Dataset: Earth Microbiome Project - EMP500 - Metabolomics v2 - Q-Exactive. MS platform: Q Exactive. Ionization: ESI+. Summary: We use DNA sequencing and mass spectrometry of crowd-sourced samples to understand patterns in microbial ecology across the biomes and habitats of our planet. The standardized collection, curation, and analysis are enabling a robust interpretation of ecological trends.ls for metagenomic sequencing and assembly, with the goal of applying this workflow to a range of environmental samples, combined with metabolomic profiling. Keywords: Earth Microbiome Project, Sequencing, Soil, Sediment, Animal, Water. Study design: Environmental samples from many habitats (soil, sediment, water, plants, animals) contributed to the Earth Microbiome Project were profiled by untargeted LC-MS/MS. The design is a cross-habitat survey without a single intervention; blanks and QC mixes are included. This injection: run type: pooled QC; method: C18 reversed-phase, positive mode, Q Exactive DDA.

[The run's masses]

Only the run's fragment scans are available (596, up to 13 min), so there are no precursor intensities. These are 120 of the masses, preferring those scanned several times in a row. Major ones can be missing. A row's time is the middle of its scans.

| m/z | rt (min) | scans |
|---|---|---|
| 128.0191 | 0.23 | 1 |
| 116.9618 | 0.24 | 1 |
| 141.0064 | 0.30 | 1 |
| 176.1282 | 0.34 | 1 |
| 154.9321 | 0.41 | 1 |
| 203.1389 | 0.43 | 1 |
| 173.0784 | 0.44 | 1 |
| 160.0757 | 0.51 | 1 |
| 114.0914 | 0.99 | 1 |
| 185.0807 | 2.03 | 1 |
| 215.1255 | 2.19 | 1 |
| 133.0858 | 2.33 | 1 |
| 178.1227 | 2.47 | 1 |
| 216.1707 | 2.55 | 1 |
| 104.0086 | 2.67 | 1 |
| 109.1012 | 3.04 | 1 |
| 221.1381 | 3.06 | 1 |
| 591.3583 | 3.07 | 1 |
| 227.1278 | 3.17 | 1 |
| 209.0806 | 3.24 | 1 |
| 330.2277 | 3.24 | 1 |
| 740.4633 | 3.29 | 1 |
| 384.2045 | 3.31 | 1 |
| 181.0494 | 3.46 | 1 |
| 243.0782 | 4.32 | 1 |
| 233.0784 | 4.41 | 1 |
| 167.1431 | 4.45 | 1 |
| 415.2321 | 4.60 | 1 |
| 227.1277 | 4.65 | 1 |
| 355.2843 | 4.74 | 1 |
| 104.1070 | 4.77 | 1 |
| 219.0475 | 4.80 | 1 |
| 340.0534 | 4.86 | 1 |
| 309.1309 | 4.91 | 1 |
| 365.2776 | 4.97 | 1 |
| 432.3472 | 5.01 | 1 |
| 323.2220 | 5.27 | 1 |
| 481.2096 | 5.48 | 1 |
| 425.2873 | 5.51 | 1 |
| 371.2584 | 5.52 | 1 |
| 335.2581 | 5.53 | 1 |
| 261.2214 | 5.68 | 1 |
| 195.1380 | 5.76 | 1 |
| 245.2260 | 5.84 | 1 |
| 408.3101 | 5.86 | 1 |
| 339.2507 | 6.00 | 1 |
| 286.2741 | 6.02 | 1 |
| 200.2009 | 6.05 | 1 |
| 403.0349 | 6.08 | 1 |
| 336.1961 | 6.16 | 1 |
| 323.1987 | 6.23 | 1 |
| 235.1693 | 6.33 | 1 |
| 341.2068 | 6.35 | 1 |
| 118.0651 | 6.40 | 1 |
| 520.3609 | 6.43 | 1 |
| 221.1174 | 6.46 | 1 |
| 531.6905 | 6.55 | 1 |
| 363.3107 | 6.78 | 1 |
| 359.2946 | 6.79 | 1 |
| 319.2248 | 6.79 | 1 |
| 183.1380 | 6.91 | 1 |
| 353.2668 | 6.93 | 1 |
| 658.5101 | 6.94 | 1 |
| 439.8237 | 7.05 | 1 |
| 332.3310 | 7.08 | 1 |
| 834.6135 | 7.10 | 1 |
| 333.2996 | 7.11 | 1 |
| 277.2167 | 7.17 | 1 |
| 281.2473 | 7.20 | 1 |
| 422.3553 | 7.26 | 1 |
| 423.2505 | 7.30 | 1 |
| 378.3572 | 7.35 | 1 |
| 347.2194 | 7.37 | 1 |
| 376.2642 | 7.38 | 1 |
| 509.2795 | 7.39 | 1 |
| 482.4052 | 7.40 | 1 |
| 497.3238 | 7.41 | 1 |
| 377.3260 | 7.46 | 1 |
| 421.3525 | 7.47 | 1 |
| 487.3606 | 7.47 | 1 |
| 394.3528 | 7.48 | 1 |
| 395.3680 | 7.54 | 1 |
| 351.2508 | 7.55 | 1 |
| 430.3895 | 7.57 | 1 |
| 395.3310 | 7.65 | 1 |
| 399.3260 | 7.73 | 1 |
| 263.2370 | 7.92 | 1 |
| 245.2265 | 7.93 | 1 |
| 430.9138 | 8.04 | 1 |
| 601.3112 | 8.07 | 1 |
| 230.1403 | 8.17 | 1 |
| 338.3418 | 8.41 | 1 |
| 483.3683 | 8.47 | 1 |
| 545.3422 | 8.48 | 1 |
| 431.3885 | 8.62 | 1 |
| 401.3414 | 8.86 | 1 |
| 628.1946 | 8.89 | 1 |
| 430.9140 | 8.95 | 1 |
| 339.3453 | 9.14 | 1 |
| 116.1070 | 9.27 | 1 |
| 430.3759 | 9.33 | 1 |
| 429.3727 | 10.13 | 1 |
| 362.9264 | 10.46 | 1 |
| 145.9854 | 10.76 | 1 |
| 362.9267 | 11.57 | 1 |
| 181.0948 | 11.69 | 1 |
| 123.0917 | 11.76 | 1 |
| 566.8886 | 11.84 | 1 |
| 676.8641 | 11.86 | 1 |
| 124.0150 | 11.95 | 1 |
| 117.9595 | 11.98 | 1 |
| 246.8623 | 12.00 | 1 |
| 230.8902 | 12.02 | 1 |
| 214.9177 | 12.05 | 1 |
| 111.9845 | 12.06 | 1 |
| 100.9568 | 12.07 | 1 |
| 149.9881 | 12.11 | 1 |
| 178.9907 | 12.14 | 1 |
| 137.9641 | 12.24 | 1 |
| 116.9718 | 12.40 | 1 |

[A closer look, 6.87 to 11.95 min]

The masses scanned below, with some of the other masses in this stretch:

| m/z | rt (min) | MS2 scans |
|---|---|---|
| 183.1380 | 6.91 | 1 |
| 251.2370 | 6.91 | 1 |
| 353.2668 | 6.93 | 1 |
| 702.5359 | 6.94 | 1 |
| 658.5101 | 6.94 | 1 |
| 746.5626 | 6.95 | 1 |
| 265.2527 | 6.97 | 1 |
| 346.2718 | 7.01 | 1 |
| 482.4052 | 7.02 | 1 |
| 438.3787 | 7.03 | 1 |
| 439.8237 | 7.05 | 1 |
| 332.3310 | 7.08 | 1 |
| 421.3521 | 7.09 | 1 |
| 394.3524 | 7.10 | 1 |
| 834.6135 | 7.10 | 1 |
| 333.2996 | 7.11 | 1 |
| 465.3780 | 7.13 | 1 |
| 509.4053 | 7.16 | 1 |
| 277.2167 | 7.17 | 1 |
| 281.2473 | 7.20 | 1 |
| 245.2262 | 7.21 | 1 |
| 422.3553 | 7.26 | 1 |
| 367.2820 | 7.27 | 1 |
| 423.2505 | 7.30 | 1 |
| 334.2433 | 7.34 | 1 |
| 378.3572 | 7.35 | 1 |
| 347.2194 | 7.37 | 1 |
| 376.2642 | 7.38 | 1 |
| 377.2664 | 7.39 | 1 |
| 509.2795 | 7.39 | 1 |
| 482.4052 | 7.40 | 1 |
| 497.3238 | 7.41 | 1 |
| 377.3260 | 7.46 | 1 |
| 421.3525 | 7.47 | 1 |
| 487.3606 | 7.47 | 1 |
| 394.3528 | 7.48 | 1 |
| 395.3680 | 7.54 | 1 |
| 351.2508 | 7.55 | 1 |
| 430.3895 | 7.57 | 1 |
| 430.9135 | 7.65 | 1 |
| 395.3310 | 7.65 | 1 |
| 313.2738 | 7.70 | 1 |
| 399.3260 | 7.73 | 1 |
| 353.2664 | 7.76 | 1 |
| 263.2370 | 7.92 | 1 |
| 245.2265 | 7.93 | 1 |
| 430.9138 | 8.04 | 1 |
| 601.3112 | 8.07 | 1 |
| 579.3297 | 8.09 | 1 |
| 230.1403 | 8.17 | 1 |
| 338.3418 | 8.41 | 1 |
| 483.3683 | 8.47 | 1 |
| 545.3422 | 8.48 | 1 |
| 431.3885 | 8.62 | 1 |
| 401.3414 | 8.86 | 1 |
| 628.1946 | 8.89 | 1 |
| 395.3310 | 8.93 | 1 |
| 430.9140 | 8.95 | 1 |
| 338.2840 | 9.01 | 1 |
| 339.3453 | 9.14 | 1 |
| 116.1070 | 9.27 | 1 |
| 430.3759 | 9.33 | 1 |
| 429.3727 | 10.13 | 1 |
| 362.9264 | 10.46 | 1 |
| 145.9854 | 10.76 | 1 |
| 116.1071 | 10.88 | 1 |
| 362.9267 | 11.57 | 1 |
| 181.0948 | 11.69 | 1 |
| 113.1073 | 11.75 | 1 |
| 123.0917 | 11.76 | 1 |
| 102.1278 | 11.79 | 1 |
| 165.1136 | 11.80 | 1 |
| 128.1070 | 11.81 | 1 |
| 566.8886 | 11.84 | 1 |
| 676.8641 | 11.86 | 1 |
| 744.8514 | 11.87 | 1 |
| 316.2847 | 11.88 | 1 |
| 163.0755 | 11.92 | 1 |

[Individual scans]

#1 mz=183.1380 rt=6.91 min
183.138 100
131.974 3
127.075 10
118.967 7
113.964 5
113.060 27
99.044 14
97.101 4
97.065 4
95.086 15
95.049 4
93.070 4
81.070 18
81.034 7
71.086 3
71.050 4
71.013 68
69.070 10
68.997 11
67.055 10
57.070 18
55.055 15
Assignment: The ion is C11H19O2+.
Peaks: 55.055 C4H7+ | 57.070 C4H9+ | 67.055 C5H7+ | 68.997 C3HO2+ | 69.070 C5H9+ | 71.013 C3H3O2+ | 71.050 C4H7O+ | 71.086 C5H11+ | 81.034 C5H5O+ | 81.070 C6H9+ | 93.070 C7H9+ (C4H10O2 lost) | 95.049 C6H7O+ (C5H12O lost) | 95.086 C7H11+ (C4H8O2 lost) | 97.065 C6H9O+ (C5H10O lost) | 97.101 C7H13+ (C4H6O2 lost) | 99.044 C5H7O2+ (C6H12 lost) | 113.060 C6H9O2+ (C5H10 lost) | 127.075 C7H11O2+ (C4H8 lost) | 183.138 precursor

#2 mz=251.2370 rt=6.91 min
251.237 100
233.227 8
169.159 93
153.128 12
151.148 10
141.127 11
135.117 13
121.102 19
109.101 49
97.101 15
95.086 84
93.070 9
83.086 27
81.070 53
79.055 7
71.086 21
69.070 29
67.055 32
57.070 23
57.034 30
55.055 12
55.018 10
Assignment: The ion is C17H31O+. Likely class: Organooxygen compounds.
Peaks: 55.018 C3H3O+ | 55.055 C4H7+ | 57.034 C3H5O+ | 57.070 C4H9+ | 67.055 C5H7+ | 69.070 C5H9+ | 71.086 C5H11+ | 79.055 C6H7+ | 81.070 C6H9+ | 83.086 C6H11+ | 93.070 C7H9+ | 95.086 C7H11+ | 97.101 C7H13+ | 109.101 C8H13+ | 121.102 C9H13+ | 135.117 C10H15+ | 141.127 C9H17O+ | 151.148 C11H19+ | 153.128 C10H17O+ (C7H14 lost) | 169.159 C11H21O+ (C6H10 lost) | 233.227 C17H29+ (H2O lost) | 251.237 precursor

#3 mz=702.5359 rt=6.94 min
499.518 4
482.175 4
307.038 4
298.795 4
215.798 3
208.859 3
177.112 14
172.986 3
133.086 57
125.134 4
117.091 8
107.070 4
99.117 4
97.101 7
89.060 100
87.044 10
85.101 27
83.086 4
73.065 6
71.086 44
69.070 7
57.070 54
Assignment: C35H76NO12+; most likely C35H72O12 as [M+NH4]+. No structure assigned. Likely class: Organooxygen compounds.
Peaks: 57.070 C4H9+ | 69.070 C5H9+ | 71.086 C5H11+ | 73.065 C4H9O+ | 83.086 C6H11+ | 85.101 C6H13+ | 87.044 C4H7O2+ | 89.060 C4H9O2+ | 97.101 C7H13+ | 99.117 C7H15+ | 107.070 C4H11O3+ | 117.091 C6H13O2+ | 133.086 C6H13O3+ | 177.112 C8H17O4+

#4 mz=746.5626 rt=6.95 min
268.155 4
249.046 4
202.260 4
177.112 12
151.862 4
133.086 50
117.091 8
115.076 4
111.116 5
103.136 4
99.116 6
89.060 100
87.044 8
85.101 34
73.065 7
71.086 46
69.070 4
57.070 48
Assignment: C37H80NO13+; most likely C37H76O13 as [M+NH4]+. No structure assigned. Likely class: Organooxygen compounds.
Peaks: 57.070 C4H9+ | 71.086 C5H11+ | 73.065 C4H9O+ | 85.101 C6H13+ | 87.044 C4H7O2+ | 89.060 C4H9O2+ | 99.116 C7H15+ | 111.116 C8H15+ | 117.091 C6H13O2+ | 133.086 C6H13O3+ | 177.112 C8H17O4+

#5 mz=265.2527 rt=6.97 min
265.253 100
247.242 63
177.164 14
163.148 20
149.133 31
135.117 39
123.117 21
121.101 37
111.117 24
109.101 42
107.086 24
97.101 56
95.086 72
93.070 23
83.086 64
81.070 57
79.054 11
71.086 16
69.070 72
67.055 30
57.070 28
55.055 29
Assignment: The ion is C18H33O+. Likely class: Fatty Acyls.
Peaks: 55.055 C4H7+ | 57.070 C4H9+ | 67.055 C5H7+ | 69.070 C5H9+ | 71.086 C5H11+ | 79.054 C6H7+ | 81.070 C6H9+ | 83.086 C6H11+ | 93.070 C7H9+ | 95.086 C7H11+ | 97.101 C7H13+ | 107.086 C8H11+ | 109.101 C8H13+ | 111.117 C8H15+ | 121.101 C9H13+ | 123.117 C9H15+ | 135.117 C10H15+ | 149.133 C11H17+ | 163.148 C12H19+ | 177.164 C13H21+ (C5H12O lost) | 247.242 C18H31+ (H2O lost) | 265.253 precursor

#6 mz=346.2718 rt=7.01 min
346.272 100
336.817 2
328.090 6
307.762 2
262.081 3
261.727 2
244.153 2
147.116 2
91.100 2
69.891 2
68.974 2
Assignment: The ion is C20H37NNaO2+. This ion alone may not settle the call.

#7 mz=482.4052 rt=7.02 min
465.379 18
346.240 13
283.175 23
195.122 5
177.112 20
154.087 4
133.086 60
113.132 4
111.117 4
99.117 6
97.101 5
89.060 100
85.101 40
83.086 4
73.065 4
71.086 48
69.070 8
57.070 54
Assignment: C25H56NO7+; most likely C25H52O7 as [M+NH4]+. No structure assigned. Likely class: Organooxygen compounds.
Peaks: 57.070 C4H9+ | 69.070 C5H9+ | 71.086 C5H11+ | 85.101 C6H13+ | 97.101 C7H13+ | 99.117 C7H15+ | 113.132 C8H17+ | 195.122 C8H19O5+ | 283.175 C12H27O7+ | 465.379 C25H53O7+ (NH3 lost)

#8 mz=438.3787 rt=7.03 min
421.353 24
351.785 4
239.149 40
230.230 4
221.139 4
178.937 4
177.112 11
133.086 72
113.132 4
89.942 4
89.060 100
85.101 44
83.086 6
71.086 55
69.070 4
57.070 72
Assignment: C23H52NO6+; most likely C23H48O6 as [M+NH4]+. No structure assigned. Likely class: Organooxygen compounds.
Peaks: 57.070 C4H9+ | 69.070 C5H9+ | 71.086 C5H11+ | 83.086 C6H11+ | 85.101 C6H13+ | 113.132 C8H17+ | 239.149 C10H23O6+ | 421.353 C23H49O6+ (NH3 lost)

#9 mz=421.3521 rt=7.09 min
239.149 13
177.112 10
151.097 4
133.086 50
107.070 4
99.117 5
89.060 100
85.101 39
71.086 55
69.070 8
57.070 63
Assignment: Elutes with scan 8, and together they fit one molecule, C23H48O6, as [M+NH4]+ there and [M+H]+ here. So this ion is probably C23H49O6+.
Ranked candidates for C23H48O6 [M+H]+: 2-[2-[2-[2-(2-tridecoxyethoxy)ethoxy]ethoxy]ethoxy]ethanol, CCCCCCCCCCCCCOCCOCCOCCOCCOCCO, p=0.48 | something else, p=0.52
Peaks: 57.070 C4H9+ | 69.070 C5H9+ | 71.086 C5H11+ | 85.101 C6H13+ | 99.117 C7H15+ | 107.070 C4H11O3+ | 239.149 C10H23O6+

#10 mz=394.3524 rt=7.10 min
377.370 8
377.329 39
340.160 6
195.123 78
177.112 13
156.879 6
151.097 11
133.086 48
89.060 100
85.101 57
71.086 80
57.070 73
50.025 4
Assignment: C21H48NO5+; most likely C21H44O5 as [M+NH4]+. No structure assigned. Likely class: Organooxygen compounds.
Peaks: 57.070 C4H9+ | 71.086 C5H11+ | 85.101 C6H13+ | 151.097 C6H15O4+ | 195.123 C8H19O5+

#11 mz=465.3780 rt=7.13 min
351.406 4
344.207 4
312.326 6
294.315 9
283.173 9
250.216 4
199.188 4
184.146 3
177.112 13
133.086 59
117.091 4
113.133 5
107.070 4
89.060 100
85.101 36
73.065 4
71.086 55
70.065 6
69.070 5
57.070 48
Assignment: C25H53O7+; most likely C25H52O7 as [M+H]+. No structure assigned. Likely class: Organooxygen compounds.
Peaks: 57.070 C4H9+ | 69.070 C5H9+ | 71.086 C5H11+ | 85.101 C6H13+ | 107.070 C4H11O3+ | 113.133 C8H17+

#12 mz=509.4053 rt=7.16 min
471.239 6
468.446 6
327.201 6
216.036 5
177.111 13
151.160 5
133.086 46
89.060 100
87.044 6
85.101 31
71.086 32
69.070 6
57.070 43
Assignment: C27H57O8+; most likely C27H56O8 as [M+H]+. No structure assigned. Likely class: Organooxygen compounds.
Peaks: 57.070 C4H9+ | 69.070 C5H9+ | 71.086 C5H11+ | 85.101 C6H13+ | 87.044 C4H7O2+ | 327.201 C14H31O8+

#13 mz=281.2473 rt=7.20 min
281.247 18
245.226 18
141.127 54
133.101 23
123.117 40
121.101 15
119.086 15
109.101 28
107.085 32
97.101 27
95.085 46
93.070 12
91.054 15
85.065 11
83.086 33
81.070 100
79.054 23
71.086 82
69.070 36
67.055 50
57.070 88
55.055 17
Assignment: The ion is C18H33O2+. Likely class: Fatty Acyls.
Peaks: 55.055 C4H7+ | 57.070 C4H9+ | 67.055 C5H7+ | 69.070 C5H9+ | 71.086 C5H11+ | 79.054 C6H7+ | 81.070 C6H9+ | 83.086 C6H11+ | 85.065 C5H9O+ | 91.054 C7H7+ | 93.070 C7H9+ | 95.085 C7H11+ | 97.101 C7H13+ | 107.085 C8H11+ | 109.101 C8H13+ | 119.086 C9H11+ | 121.101 C9H13+ | 123.117 C9H15+ | 133.101 C10H13+ | 141.127 C9H17O+ | 245.226 C18H29+ (2 H2O lost) | 281.247 precursor

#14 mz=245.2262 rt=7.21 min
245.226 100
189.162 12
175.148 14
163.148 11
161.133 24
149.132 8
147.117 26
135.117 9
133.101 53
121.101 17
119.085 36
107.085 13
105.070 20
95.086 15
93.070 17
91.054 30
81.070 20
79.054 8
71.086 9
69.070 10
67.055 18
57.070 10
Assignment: The ion is C18H29+.
Peaks: 57.070 C4H9+ | 67.055 C5H7+ | 69.070 C5H9+ | 71.086 C5H11+ | 79.054 C6H7+ | 81.070 C6H9+ | 91.054 C7H7+ | 93.070 C7H9+ | 95.086 C7H11+ | 105.070 C8H9+ | 107.085 C8H11+ | 119.085 C9H11+ | 121.101 C9H13+ | 133.101 C10H13+ | 135.117 C10H15+ | 147.117 C11H15+ (C7H14 lost) | 149.132 C11H17+ (C7H12 lost) | 161.133 C12H17+ (C6H12 lost) | 163.148 C12H19+ (C6H10 lost) | 175.148 C13H19+ (C5H10 lost) | 245.226 precursor

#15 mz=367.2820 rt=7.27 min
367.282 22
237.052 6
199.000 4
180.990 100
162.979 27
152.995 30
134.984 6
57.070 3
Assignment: The ion is C20H40NaO4+. This ion alone may not settle the call.

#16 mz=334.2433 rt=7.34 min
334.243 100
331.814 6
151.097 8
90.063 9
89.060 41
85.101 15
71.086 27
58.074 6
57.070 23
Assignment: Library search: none. Formula: undetermined. Small ions: 89.060 C4H9O2+, 85.101 C6H13+, 71.086 C5H11+, 57.070 C4H9+. Commonly read as 89.060 (polyethylene glycol unit), though other structures fit.

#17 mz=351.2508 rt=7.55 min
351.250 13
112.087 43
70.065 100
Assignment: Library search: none. Formula: undetermined. Small ions: 112.087 C5H10N3+, 70.065 C4H8N+. Commonly read as 70.065 (proline immonium), though other structures fit.

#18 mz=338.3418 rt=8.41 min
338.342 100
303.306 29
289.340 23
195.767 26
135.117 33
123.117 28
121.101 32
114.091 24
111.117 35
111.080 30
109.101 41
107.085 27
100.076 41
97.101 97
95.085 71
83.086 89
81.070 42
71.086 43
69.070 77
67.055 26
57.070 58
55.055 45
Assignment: Tentative: FA 22:1 amide (C22H43NO, [M+H]+). (fatty acid amide).
Peaks: 55.055 C4H7+ | 57.070 C4H9+ | 67.055 C5H7+ | 69.070 C5H9+ | 71.086 C5H11+ | 81.070 C6H9+ | 83.086 C6H11+ | 95.085 C7H11+ | 97.101 C7H13+ | 100.076 C5H10NO+ | 107.085 C8H11+ | 109.101 C8H13+ | 111.080 C7H11O+ | 111.117 C8H15+ | 114.091 C6H12NO+ | 121.101 C9H13+ | 123.117 C9H15+ | 135.117 C10H15+ | 338.342 precursor

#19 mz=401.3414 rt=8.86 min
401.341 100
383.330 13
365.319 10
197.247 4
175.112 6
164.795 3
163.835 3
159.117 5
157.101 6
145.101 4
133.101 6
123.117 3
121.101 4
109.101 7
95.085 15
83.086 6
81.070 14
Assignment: The ion is C27H45O2+. Likely class: Steroids and steroid derivatives.
Peaks: 81.070 C6H9+ | 83.086 C6H11+ | 95.085 C7H11+ | 109.101 C8H13+ | 121.101 C9H13+ | 123.117 C9H15+ | 133.101 C10H13+ | 145.101 C11H13+ | 157.101 C12H13+ | 159.117 C12H15+ | 175.112 C12H15O+ | 365.319 C27H41+ (2 H2O lost) | 383.330 C27H43O+ (H2O lost) | 401.341 precursor

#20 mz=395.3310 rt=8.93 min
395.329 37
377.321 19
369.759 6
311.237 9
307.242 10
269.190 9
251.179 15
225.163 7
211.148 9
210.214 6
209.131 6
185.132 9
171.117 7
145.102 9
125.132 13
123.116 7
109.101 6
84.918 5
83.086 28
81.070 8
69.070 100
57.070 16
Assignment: The ion is C28H43O+. Likely class: Steroids and steroid derivatives.
Peaks: 57.070 C4H9+ | 69.070 C5H9+ | 81.070 C6H9+ | 83.086 C6H11+ | 109.101 C8H13+ | 123.116 C9H15+ | 125.132 C9H17+ | 145.102 C11H13+ | 171.117 C13H15+ | 185.132 C14H17+ | 211.148 C16H19+ | 225.163 C17H21+ | 251.179 C19H23+ | 269.190 C19H25O+ | 307.242 C23H31+ (C5H12O lost) | 311.237 C22H31O+ (C6H12 lost) | 377.321 C28H41+ (H2O lost) | 395.329 precursor

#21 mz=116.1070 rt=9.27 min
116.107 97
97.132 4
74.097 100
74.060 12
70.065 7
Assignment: The ion is C6H14NO+.
Peaks: 70.065 C4H8N+ (C2H6O lost) | 74.060 C3H8NO+ (C3H6 lost) | 74.097 C4H12N+ (C2H2O lost) | 116.107 precursor

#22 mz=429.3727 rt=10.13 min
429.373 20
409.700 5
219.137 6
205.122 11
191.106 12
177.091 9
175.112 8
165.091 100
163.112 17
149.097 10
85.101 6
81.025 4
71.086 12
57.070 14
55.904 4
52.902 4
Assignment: The ion is C29H49O2+. Likely class: Prenol lipids.
Peaks: 57.070 C4H9+ | 71.086 C5H11+ | 85.101 C6H13+ | 149.097 C10H13O+ | 163.112 C11H15O+ | 165.091 C10H13O2+ | 175.112 C12H15O+ | 177.091 C11H13O2+ | 191.106 C12H15O2+ | 205.122 C13H17O2+ | 429.373 precursor

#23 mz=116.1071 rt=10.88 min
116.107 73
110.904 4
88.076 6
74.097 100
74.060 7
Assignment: The ion is C6H14NO+. Likely class: Carboxylic acids and derivatives.
Peaks: 74.060 C3H8NO+ (C3H6 lost) | 74.097 C4H12N+ (C2H2O lost) | 88.076 C4H10NO+ (C2H4 lost) | 116.107 precursor

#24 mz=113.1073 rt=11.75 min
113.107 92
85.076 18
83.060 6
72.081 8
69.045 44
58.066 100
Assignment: C6H13N2+; most likely C6H12N2 as [M+H]+. No structure assigned. Likely class: Organonitrogen compounds.
Ranked candidates for C6H13N2 [M]+: cyanomethyl-ethyl-dimethylazanium, CC[N+](C)(C)CC#N, p=0.15 | something else, p=0.85
Peaks: 58.066 C3H8N+ (C3H5N lost) | 69.045 C3H5N2+ (C3H8 lost) | 72.081 C4H10N+ (C2H3N lost) | 83.060 C4H7N2+ (C2H6 lost) | 85.076 C4H9N2+ (C2H4 lost) | 113.107 precursor

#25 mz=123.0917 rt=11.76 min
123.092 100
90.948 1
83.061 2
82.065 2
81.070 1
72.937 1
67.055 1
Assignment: The ion is C7H11N2+.
Peaks: 67.055 C5H7+ (C2H4N2 lost) | 81.070 C6H9+ (CH2N2 lost) | 82.065 C5H8N+ (C2H3N lost) | 83.061 C4H7N2+ (C3H4 lost) | 123.092 precursor

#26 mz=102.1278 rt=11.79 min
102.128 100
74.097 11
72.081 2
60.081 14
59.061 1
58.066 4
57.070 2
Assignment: The ion is C6H16N+. Likely class: Organonitrogen compounds.
Peaks: 57.070 C4H9+ (C2H7N lost) | 58.066 C3H8N+ (C3H8 lost) | 60.081 C3H10N+ (C3H6 lost) | 72.081 C4H10N+ (C2H6 lost) | 74.097 C4H12N+ (C2H4 lost) | 102.128 precursor

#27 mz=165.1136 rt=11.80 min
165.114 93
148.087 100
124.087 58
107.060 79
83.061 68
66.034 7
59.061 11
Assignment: The ion is C8H13N4+.
Peaks: 59.061 C2H7N2+ | 66.034 C4H4N+ (C4H9N3 lost) | 83.061 C4H7N2+ (C4H6N2 lost) | 107.060 C6H7N2+ (C2H6N2 lost) | 124.087 C6H10N3+ (C2H3N lost) | 148.087 C8H10N3+ (NH3 lost) | 165.114 precursor

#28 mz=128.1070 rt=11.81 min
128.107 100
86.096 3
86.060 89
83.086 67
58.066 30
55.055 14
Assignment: The ion is C7H14NO+.
Peaks: 55.055 C4H7+ (C3H7NO lost) | 58.066 C3H8N+ (C4H6O lost) | 83.086 C6H11+ (CH3NO lost) | 86.060 C4H8NO+ (C3H6 lost) | 128.107 precursor

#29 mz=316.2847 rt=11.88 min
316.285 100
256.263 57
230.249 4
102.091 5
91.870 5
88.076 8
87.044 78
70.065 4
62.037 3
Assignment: C18H38NO3+; most likely C18H37NO3 as [M+H]+. No structure assigned.
Ranked candidates for C18H37NO3 [M+H]+: 2-[dodecyl(2-hydroxyethyl)amino]ethyl acetate, CCCCCCCCCCCCN(CCO)CCOC(C)=O, p=0.57 | something else, p=0.43
Peaks: 70.065 C4H8N+ | 87.044 C4H7O2+ | 88.076 C4H10NO+ | 102.091 C5H12NO+ | 230.249 C14H32NO+ (C4H6O2 lost) | 256.263 C16H34NO+ (C2H4O2 lost) | 316.285 precursor

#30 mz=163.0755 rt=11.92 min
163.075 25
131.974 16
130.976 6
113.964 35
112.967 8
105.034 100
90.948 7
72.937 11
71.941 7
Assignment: The ion is C10H11O2+.
Peaks: 105.034 C7H5O+ (C3H6O lost) | 163.075 precursor

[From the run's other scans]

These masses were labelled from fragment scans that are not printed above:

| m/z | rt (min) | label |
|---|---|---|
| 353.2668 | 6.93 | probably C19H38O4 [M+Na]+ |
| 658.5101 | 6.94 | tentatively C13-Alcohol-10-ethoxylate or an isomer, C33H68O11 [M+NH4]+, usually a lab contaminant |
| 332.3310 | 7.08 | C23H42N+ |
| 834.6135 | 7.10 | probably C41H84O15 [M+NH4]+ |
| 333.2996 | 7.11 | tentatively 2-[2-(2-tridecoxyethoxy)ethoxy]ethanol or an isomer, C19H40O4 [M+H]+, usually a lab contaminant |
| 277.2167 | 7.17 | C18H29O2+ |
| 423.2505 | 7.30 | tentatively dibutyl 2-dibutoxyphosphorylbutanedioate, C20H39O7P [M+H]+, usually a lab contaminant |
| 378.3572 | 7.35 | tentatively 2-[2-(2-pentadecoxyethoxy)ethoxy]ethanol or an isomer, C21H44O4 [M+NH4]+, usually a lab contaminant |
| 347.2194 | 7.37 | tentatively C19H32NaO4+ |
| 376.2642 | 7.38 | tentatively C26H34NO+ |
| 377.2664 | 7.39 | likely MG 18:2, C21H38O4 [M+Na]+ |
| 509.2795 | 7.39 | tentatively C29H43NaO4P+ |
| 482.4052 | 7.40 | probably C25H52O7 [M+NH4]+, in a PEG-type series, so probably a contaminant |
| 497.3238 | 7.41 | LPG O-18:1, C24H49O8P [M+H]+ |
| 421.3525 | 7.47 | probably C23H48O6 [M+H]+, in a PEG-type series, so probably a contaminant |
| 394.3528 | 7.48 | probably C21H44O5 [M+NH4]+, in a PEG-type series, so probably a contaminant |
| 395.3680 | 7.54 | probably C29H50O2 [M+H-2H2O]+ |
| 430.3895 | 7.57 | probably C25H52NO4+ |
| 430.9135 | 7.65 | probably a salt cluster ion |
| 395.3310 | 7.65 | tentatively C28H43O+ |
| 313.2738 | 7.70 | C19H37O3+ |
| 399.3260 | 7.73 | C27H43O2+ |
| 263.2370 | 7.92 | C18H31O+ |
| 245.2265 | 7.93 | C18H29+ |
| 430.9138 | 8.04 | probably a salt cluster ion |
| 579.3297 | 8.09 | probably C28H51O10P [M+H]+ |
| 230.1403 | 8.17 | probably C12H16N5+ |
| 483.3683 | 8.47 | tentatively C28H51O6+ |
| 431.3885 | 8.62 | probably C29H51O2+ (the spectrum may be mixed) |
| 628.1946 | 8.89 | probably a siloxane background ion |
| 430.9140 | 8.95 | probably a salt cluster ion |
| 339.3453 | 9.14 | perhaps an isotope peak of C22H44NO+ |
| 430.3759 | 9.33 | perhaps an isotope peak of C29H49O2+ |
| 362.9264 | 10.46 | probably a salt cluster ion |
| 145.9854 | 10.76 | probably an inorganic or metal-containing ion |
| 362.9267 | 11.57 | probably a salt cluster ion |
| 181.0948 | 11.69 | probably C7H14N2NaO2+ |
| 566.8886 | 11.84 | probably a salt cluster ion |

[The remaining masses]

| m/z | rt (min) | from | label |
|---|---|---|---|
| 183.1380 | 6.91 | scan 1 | C11H19O2+ |
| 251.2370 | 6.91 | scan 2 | C17H31O+ |
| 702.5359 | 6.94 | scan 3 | probably C35H72O12 [M+NH4]+ |
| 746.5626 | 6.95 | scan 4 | probably C37H76O13 [M+NH4]+ |
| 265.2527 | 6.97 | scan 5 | C18H33O+ |
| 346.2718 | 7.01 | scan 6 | probably C20H37NNaO2+ |
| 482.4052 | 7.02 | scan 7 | probably C25H52O7 [M+NH4]+, in a PEG-type series, so probably a contaminant |
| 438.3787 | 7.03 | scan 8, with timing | probably [M+NH4]+ of the molecule that gives 421.3521 (C23H48O6), in a PEG-type series, so probably a contaminant |
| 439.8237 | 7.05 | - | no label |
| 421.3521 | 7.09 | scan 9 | probably C23H48O6 [M+H]+, in a PEG-type series, so probably a contaminant |
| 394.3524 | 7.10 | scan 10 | probably C21H44O5 [M+NH4]+, in a PEG-type series, so probably a contaminant |
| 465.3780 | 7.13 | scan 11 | probably C25H52O7 [M+H]+, in a PEG-type series, so probably a contaminant |
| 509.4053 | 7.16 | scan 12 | probably C27H56O8 [M+H]+, in a PEG-type series, so probably a contaminant |
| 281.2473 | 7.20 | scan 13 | C18H33O2+ |
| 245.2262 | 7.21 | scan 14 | C18H29+ |
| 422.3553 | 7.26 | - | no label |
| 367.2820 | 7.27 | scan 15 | probably C20H40NaO4+ |
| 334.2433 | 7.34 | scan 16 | no label |
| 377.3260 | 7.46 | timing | probably [M+H]+ of the molecule that gives 394.3528 (C21H44O5), in a PEG-type series, so probably a contaminant |
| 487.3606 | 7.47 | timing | probably [M+Na]+ of the molecule that gives 482.4052 (C25H52O7), in a PEG-type series, so probably a contaminant |
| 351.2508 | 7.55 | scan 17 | no label |
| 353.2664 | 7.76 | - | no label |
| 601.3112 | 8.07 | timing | probably [M+Na]+ of the molecule that gives 579.3297 (C28H51O10P) |
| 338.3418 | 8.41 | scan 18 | tentatively FA 22:1 amide or an isomer, C22H43NO [M+H]+, usually a lab contaminant |
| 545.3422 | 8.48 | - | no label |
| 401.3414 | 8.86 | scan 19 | C27H45O2+ |
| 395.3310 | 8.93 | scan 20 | C28H43O+ |
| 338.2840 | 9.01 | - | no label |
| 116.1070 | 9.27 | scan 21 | C6H14NO+ |
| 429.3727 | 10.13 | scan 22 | C29H49O2+ |
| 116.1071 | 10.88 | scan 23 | C6H14NO+ |
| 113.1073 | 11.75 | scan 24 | probably C6H12N2 [M+H]+ |
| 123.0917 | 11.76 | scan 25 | C7H11N2+ |
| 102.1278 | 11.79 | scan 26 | C6H16N+ |
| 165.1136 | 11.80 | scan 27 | C8H13N4+ |
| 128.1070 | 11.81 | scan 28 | C7H14NO+ |
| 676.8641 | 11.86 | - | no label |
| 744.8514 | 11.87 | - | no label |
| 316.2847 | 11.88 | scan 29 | probably C18H37NO3 [M+H]+ |
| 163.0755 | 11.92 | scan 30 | C10H11O2+ |

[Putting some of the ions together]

- At 7.09 min, 2 masses probably come from one molecule, C23H48O6, in a PEG-type series, so probably a contaminant: 421.3521 [M+H]+ and 438.3787 [M+NH4]+.
- At 7.40 min, 2 masses probably come from one molecule, C25H52O7, in a PEG-type series, so probably a contaminant: 482.4052 [M+NH4]+ and 487.3606 [M+Na]+.
- At 7.48 min, 2 masses probably come from one molecule, C21H44O5, in a PEG-type series, so probably a contaminant: 394.3528 [M+NH4]+ and 377.3260 [M+H]+.
- At 8.09 min, 2 masses probably come from one molecule, C28H51O10P: 579.3297 [M+H]+ and 601.3112 [M+Na]+.